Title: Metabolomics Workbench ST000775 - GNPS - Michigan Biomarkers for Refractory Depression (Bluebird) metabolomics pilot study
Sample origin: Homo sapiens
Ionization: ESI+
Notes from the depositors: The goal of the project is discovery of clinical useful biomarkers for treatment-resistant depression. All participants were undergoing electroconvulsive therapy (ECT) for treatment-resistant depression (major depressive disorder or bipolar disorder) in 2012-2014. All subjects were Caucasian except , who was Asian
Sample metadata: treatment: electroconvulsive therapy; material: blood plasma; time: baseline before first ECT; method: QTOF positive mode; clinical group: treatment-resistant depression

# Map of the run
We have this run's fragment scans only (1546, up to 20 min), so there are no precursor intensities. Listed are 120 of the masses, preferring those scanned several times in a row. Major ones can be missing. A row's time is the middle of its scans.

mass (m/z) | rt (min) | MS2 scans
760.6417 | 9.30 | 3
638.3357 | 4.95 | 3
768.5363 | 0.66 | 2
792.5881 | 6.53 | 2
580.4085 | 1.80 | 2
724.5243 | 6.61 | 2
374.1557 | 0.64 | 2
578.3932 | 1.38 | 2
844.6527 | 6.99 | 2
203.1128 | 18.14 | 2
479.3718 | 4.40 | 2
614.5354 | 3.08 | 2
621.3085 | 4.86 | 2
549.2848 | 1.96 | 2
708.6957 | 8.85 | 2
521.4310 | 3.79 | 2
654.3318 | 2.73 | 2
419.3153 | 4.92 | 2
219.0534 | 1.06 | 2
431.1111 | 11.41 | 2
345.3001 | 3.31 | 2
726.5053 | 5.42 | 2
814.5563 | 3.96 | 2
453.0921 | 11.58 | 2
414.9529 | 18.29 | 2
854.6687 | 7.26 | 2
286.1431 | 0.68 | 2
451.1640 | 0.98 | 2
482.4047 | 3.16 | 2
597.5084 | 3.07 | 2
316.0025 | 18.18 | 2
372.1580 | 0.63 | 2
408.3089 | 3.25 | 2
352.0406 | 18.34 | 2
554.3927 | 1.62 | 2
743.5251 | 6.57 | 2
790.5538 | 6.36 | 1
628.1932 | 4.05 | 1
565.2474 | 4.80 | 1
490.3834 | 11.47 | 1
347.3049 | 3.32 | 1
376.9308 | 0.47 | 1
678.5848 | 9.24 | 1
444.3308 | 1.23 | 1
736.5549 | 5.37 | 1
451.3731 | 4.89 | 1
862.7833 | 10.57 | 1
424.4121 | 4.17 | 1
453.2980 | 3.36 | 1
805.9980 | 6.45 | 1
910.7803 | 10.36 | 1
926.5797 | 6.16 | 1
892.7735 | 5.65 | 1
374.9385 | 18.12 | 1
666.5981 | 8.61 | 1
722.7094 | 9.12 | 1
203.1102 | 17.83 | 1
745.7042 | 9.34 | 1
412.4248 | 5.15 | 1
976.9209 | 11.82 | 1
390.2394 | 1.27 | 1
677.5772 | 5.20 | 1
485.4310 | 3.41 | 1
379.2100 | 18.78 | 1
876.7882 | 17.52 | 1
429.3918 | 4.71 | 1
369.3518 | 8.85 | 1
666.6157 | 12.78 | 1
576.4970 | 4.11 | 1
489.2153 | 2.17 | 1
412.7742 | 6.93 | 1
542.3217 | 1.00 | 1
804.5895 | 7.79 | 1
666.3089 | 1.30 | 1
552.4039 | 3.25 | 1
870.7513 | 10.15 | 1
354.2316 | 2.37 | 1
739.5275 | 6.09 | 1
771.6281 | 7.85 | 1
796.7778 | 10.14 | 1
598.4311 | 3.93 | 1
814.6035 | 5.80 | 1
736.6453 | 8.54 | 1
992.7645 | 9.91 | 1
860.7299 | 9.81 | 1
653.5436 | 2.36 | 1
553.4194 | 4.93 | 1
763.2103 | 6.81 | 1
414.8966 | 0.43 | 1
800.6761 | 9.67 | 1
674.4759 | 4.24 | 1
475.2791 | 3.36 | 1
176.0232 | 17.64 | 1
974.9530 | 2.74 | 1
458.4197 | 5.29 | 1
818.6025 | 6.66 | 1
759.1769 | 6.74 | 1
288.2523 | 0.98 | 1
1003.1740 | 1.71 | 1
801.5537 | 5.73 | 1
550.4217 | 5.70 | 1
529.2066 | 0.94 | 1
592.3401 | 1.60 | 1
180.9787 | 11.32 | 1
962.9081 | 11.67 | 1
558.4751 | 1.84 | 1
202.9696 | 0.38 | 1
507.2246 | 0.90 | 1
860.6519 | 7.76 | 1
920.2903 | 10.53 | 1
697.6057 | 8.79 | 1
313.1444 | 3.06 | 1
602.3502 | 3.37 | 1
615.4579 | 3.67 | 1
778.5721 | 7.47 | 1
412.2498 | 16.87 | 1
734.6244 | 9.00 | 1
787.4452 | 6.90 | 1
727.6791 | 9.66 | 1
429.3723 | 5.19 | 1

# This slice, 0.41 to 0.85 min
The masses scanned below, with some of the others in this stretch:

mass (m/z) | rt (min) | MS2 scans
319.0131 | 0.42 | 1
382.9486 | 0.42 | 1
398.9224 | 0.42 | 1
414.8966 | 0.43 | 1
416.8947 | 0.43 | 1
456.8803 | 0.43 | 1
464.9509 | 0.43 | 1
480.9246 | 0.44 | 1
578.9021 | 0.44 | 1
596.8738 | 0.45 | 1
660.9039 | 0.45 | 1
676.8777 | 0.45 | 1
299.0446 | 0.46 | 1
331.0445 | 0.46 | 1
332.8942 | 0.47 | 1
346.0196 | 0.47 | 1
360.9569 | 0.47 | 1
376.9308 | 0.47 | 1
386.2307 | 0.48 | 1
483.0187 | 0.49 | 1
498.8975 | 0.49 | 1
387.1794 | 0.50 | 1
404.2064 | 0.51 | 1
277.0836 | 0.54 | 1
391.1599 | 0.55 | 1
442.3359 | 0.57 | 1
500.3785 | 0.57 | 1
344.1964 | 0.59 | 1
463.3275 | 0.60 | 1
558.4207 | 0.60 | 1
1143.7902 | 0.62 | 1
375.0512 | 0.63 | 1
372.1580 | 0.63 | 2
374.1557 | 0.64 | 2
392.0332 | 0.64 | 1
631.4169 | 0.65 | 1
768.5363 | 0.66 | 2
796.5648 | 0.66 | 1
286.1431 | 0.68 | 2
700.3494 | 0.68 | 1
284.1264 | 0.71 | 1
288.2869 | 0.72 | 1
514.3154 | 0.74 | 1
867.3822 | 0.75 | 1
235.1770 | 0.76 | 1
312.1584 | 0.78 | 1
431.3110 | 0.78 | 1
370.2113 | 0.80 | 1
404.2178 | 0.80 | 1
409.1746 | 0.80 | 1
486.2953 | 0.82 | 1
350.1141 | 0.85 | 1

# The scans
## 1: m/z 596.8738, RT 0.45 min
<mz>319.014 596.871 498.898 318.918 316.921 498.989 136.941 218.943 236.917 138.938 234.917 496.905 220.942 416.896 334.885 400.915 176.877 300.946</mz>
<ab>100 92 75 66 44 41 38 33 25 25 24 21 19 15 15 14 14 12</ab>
Reads as inorganic or metal-containing ion.

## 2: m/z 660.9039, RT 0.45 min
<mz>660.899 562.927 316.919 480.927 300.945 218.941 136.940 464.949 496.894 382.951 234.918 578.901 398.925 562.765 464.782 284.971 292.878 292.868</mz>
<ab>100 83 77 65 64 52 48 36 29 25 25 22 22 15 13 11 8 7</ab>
Reads as inorganic or metal-containing ion.

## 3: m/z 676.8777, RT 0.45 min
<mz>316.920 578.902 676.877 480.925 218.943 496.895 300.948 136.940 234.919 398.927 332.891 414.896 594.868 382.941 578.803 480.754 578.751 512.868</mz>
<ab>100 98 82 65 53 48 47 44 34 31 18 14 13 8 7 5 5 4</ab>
Reads as inorganic or metal-containing ion.

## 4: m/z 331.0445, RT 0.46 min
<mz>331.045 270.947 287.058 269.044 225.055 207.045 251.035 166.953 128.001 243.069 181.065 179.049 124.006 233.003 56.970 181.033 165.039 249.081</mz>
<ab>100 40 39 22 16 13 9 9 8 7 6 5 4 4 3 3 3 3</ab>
Precursor loses CO2 to 287.058.

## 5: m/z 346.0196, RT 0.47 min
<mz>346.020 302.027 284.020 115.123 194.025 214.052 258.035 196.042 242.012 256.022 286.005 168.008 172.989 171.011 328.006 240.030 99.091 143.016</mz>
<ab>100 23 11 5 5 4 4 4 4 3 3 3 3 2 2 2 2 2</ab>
Reads as metal adduct ion.

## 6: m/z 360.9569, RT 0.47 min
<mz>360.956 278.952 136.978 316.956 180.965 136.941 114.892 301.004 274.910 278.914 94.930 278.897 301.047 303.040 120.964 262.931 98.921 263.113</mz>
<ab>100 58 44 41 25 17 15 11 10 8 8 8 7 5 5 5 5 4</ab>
Reads as inorganic or metal-containing ion.

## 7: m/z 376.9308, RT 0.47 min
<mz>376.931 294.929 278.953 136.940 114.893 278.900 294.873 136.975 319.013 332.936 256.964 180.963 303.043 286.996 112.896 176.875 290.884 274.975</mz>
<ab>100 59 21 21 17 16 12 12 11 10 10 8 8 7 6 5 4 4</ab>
Reads as inorganic or metal-containing ion.

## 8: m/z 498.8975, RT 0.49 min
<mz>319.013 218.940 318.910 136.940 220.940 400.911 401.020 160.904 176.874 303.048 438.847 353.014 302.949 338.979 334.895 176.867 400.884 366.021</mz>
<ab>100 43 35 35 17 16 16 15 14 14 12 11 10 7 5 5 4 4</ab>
Reads as salt cluster ion. This scan alone may not settle the call.

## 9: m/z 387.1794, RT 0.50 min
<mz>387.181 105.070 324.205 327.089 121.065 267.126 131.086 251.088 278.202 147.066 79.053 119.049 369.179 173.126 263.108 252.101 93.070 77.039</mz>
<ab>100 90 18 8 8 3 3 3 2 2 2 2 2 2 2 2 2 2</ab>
[M+H]+ of C22H26O6; best candidate, uncertain: Cc1ccc(C2OC3COC(c4ccc(C)cc4)OC3C(C(O)CO)O2)cc1.
Peak formulas, by exact mass: 387.181 C22H27O6+ precursor; 121.065 C8H9O+; 105.070 C8H9+
Possible structures for C22H26O6 [M+H]+ (probability): 0.61 Cc1ccc(C2OC3COC(c4ccc(C)cc4)OC3C(C(O)CO)O2)cc1; 0.03 Cc1ccccc1C1OC2COC(c3ccccc3C)OC2C(C(O)CO)O1; 0.36 other

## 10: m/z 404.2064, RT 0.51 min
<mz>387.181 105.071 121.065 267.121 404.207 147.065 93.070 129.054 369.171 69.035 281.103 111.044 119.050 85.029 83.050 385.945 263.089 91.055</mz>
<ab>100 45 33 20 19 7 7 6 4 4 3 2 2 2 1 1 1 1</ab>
Appears at about the same time as scan 9, and together they fit one molecule, C22H26O6, as [M+H]+ there and [M+NH4]+ here. That would make the ion C22H30NO6+.
Peak formulas, by exact mass: 404.207 C22H30NO6+ precursor; 387.181 C22H27O6+ (NH3 lost); 369.171 C22H25O5+ (H2O + NH3 lost); 267.121 C14H19O5+; 147.065 C6H11O4+; 129.054 C6H9O3+; 121.065 C8H9O+; 105.071 C8H9+; 93.070 C7H9+
Possible structures for C22H26O6 [M+NH4]+ (probability): 0.47 Cc1ccc(C2OC3COC(c4ccc(C)cc4)OC3C(C(O)CO)O2)cc1; 0.06 Cc1cccc(C2OC3COC(c4cccc(C)c4)OC3C(C(O)CO)O2)c1; 0.05 Cc1ccccc1C1OC2COC(c3ccccc3C)OC2C(C(O)CO)O1; 0.04 Cc1ccc(C2OCC(C3OC(c4ccc(C)cc4)OC3C(O)CO)O2)cc1; 0.38 other

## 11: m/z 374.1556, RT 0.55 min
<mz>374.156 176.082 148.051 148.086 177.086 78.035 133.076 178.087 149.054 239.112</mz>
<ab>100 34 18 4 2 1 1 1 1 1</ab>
No confident match or formula.

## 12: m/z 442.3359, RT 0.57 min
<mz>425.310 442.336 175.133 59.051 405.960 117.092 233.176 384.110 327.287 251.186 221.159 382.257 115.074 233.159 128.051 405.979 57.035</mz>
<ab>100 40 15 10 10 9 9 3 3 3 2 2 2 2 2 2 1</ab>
Likely PPG (7), CC(O)COC(C)COC(C)COC(C)COC(C)COC(C)COC(C)CO or a close isomer (C21H44O8, [M+NH4]+). Likely class: Organooxygen compounds.
Peak formulas, by exact mass: 442.336 C21H48NO8+ precursor; 425.310 C21H45O8+ (NH3 lost); 233.176 C12H25O4+; 175.133 C9H19O3+; 117.092 C6H13O2+
Possible structures for C21H44O8 [M+NH4]+ (probability): 0.41 PPG (7), CC(O)COC(C)COC(C)COC(C)COC(C)COC(C)COC(C)CO; 0.07 CC(O)COCC(C)OCC(C)OCC(C)OCC(C)OCC(C)OCC(C)O; 0.06 OCCCOCCCOCCCOCCCOCCCOCCCOCCCO; 0.46 other

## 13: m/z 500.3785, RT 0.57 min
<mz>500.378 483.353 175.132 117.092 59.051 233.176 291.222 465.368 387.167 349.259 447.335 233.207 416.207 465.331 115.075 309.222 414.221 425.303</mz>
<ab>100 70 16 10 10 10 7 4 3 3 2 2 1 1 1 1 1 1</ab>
Tentatively PPG (8), CC(O)COC(C)COC(C)COC(C)COC(C)COC(C)COC(C)COC(C)CO or a related isomer (C24H50O9, [M+NH4]+).
Peak formulas, by exact mass: 500.378 C24H54NO9+ precursor; 483.353 C24H51O9+ (NH3 lost); 233.176 C12H25O4+; 117.092 C6H13O2+
Possible structures for C24H50O9 [M+NH4]+ (probability): 0.19 PPG (8), CC(O)COC(C)COC(C)COC(C)COC(C)COC(C)COC(C)COC(C)CO; 0.07 CC(O)COC(C)COC(C)COC(C)COCC(C)OCC(C)OCC(C)OCC(C)O; 0.06 OCCCOCCCOCCCOCCCOCCCOCCCOCCCOCCCO; 0.68 other

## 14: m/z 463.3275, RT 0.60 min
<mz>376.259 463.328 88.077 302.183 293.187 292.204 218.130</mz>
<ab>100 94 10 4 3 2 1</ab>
Low-mass fragments fit 88.077 C4H10NO+. Formula candidates: C25H43N4O4+, score 0.09.

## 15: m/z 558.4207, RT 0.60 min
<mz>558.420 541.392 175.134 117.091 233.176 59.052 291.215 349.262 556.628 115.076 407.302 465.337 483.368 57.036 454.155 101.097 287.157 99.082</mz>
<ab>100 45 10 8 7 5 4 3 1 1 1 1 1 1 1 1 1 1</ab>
[M+NH4]+ of C27H56O10; best candidate, uncertain: PPG (9), CC(O)COC(C)COC(C)COC(C)COC(C)COC(C)COC(C)COC(C)COC(C)CO.
Peak formulas, by exact mass: 558.420 C27H60NO10+ precursor; 541.392 C27H57O10+ (NH3 lost); 233.176 C12H25O4+; 175.134 C9H19O3+; 117.091 C6H13O2+
Possible structures for C27H56O10 [M+NH4]+ (probability): 0.67 PPG (9), CC(O)COC(C)COC(C)COC(C)COC(C)COC(C)COC(C)COC(C)COC(C)CO; 0.33 other

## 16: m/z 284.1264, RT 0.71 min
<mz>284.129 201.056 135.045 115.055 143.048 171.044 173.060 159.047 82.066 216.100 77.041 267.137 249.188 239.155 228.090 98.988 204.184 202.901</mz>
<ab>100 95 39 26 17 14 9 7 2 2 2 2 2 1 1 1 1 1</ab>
Composition C17H18NO3+; not identified further.
Peak formulas, by exact mass: 284.129 C17H18NO3+ precursor; 201.056 C12H9O3+ (C5H9N lost); 173.060 C11H9O2+; 171.044 C11H7O2+; 135.045 C8H7O2+; 115.055 C9H7+

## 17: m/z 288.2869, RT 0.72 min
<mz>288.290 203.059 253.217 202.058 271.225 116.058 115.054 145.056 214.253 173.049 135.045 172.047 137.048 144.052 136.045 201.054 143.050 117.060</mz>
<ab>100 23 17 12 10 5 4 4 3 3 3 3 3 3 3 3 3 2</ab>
Unknown.

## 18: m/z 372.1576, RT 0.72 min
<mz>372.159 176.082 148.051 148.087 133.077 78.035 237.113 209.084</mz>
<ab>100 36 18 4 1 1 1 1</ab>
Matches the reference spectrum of Trazodone. Formula C19H22ClN5O, ion [M+H]+, structure O=c1n(CCCN2CCN(c3cccc(Cl)c3)CC2)nc2ccccn12.
Peak formulas, by exact mass: 372.159 C19H23ClN5O+ precursor; 237.113 C14H13N4+; 209.084 C11H14ClN2+ (*CN1CCN(c2cccc(Cl)c2)CC1); 176.082 C9H10N3O+ (*CCCn1nc2ccccn2c1=O); 148.087 C8H10N3+; 148.051 C7H6N3O+ (*Cn1nc2ccccn2c1=O); 78.035 C5H4N+

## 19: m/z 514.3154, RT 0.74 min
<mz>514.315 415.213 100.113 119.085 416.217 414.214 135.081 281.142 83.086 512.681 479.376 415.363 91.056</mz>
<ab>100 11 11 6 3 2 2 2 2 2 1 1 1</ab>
Low-mass fragments fit 119.085 C9H11+, 100.113 C6H14N+, 83.086 C6H11+.

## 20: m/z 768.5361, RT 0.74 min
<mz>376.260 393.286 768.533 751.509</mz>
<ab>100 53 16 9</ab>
Ion formula probably C42H70N7O6+. Another ion of the same compound would help confirm this.
Peak formulas, by exact mass: 768.533 C42H70N7O6+ precursor; 751.509 C42H67N6O6+ (NH3 lost); 393.286 C21H37N4O3+; 376.260 C21H34N3O3+

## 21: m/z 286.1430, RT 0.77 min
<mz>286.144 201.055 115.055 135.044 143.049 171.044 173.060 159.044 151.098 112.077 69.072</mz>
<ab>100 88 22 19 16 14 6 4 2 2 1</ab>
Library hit: Piperine; C17H19NO3; [M+H]+; O=C(C=CC=Cc1ccc2c(c1)OCO2)N1CCCCC1.
Peak formulas, by exact mass: 286.144 C17H20NO3+ precursor; 201.055 C12H9O3+ (*C(=O)C=CC=Cc1ccc2c(c1)OCO2); 173.060 C11H9O2+ (*C=CC=Cc1ccc2c(c1)OCO2); 171.044 C11H7O2+; 159.044 C10H7O2+; 143.049 C10H7O+; 135.044 C8H7O2+; 115.055 C9H7+; 112.077 C6H10NO+ (*C(=O)N1CCCCC1)

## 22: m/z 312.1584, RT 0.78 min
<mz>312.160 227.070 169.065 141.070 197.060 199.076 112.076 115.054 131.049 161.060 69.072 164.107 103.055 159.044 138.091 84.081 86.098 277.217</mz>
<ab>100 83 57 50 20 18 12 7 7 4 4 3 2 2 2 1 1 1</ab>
Composition C19H22NO3+; not identified further.
Peak formulas, by exact mass: 312.160 C19H22NO3+ precursor; 227.070 C14H11O3+ (C5H11N lost); 199.076 C13H11O2+; 197.060 C13H9O2+; 169.065 C12H9O+; 164.107 C10H14NO+; 161.060 C10H9O2+; 141.070 C11H9+; 131.049 C9H7O+; 115.054 C9H7+; 112.076 C6H10NO+

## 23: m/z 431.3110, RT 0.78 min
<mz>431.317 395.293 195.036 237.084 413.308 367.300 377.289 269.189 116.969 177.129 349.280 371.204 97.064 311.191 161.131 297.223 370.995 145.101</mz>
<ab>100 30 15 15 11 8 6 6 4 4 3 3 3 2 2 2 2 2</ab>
[M+H]+ of C27H42O4; best candidate, uncertain: CC(CCCC(C)C1CCC2C3C(O)CC4=CC(=O)CCC4(C)C3CCC12C)C(=O)O. This scan alone may not settle the call.
Peak formulas, by exact mass: 431.317 C27H43O4+ precursor; 413.308 C27H41O3+ (H2O lost); 395.293 C27H39O2+ (2 H2O lost); 367.300 C26H39O+ (CH2O2 + H2O lost); 297.223 C21H29O+; 269.189 C19H25O+; 145.101 C11H13+; 97.064 C6H9O+
Possible structures for C27H42O4 [M+H]+ (probability): 0.51 CC(CCCC(C)C1CCC2C3C(O)CC4=CC(=O)CCC4(C)C3CCC12C)C(=O)O; 0.03 CC(CCCC(C)C1(O)CCC2C3CCC4=CC(=O)CCC4(C)C3CCC21C)C(=O)O; 0.46 other

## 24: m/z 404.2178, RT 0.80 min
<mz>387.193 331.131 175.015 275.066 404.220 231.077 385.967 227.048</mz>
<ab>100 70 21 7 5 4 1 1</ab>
Reads as metal adduct ion.

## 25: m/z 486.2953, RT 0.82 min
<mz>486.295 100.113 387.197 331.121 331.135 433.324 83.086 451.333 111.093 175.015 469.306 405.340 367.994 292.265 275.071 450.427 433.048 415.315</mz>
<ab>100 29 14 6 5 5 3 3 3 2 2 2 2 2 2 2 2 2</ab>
Low-mass fragments fit 100.113 C6H14N+, 83.086 C6H11+.

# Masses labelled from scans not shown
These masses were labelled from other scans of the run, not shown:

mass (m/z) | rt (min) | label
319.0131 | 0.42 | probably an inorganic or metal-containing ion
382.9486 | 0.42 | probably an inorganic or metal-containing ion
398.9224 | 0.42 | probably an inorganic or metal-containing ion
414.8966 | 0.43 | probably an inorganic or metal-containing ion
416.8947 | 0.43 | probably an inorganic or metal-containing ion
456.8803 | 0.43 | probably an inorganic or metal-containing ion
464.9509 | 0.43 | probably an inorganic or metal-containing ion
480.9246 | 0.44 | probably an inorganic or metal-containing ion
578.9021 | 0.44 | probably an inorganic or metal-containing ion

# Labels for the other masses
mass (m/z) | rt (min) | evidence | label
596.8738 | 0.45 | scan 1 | probably an inorganic or metal-containing ion
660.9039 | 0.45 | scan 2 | probably an inorganic or metal-containing ion
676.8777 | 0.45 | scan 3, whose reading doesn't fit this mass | unknown
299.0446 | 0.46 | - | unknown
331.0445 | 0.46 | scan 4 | unknown
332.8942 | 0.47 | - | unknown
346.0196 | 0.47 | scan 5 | probably a metal adduct ion
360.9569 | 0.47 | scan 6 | probably an inorganic or metal-containing ion
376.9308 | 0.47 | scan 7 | probably an inorganic or metal-containing ion
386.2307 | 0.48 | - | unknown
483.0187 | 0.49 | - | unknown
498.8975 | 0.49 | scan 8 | probably a salt cluster ion
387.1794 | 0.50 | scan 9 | tentatively Cc1ccc(C2OC3COC(c4ccc(C)cc4)OC3C(C(O)CO)O2)cc1, C22H26O6 [M+H]+
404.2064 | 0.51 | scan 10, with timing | probably [M+NH4]+ of the molecule that gives 387.1794 (C22H26O6)
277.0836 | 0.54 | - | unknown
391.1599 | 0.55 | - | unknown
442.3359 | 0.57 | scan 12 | likely PPG (7) or an isomer, C21H44O8 [M+NH4]+, usually a lab contaminant
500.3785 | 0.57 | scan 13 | tentatively PPG (8) or an isomer, C24H50O9 [M+NH4]+, usually a lab contaminant
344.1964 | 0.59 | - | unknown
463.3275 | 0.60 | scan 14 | unknown
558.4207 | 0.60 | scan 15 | tentatively PPG (9), C27H56O10 [M+NH4]+, usually a lab contaminant
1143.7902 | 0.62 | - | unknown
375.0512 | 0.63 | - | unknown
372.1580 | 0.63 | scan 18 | putatively Trazodone, C19H22ClN5O [M+H]+
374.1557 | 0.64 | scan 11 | unknown
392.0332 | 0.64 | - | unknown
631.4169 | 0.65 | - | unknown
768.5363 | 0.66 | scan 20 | tentatively C42H70N7O6+
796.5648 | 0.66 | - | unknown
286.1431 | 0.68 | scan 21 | putatively Piperine, C17H19NO3 [M+H]+
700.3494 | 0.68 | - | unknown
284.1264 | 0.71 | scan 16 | C17H18NO3+
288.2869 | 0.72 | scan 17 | unknown
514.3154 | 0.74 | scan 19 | unknown
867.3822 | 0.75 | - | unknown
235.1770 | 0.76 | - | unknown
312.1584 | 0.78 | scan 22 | C19H22NO3+
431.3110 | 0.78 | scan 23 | tentatively CC(CCCC(C)C1CCC2C3C(O)CC4=CC(=O)CCC4(C)C3CCC12C)C(=O)O, C27H42O4 [M+H]+
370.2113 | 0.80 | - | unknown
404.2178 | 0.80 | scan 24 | probably a metal adduct ion
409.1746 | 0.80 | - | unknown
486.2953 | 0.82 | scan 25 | unknown
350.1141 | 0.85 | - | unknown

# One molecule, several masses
- At 0.50 min, 2 masses probably come from one molecule, tentatively Cc1ccc(C2OC3COC(c4ccc(C)cc4)OC3C(C(O)CO)O2)cc1 (C22H26O6): 387.1794 [M+H]+ and 404.2064 [M+NH4]+.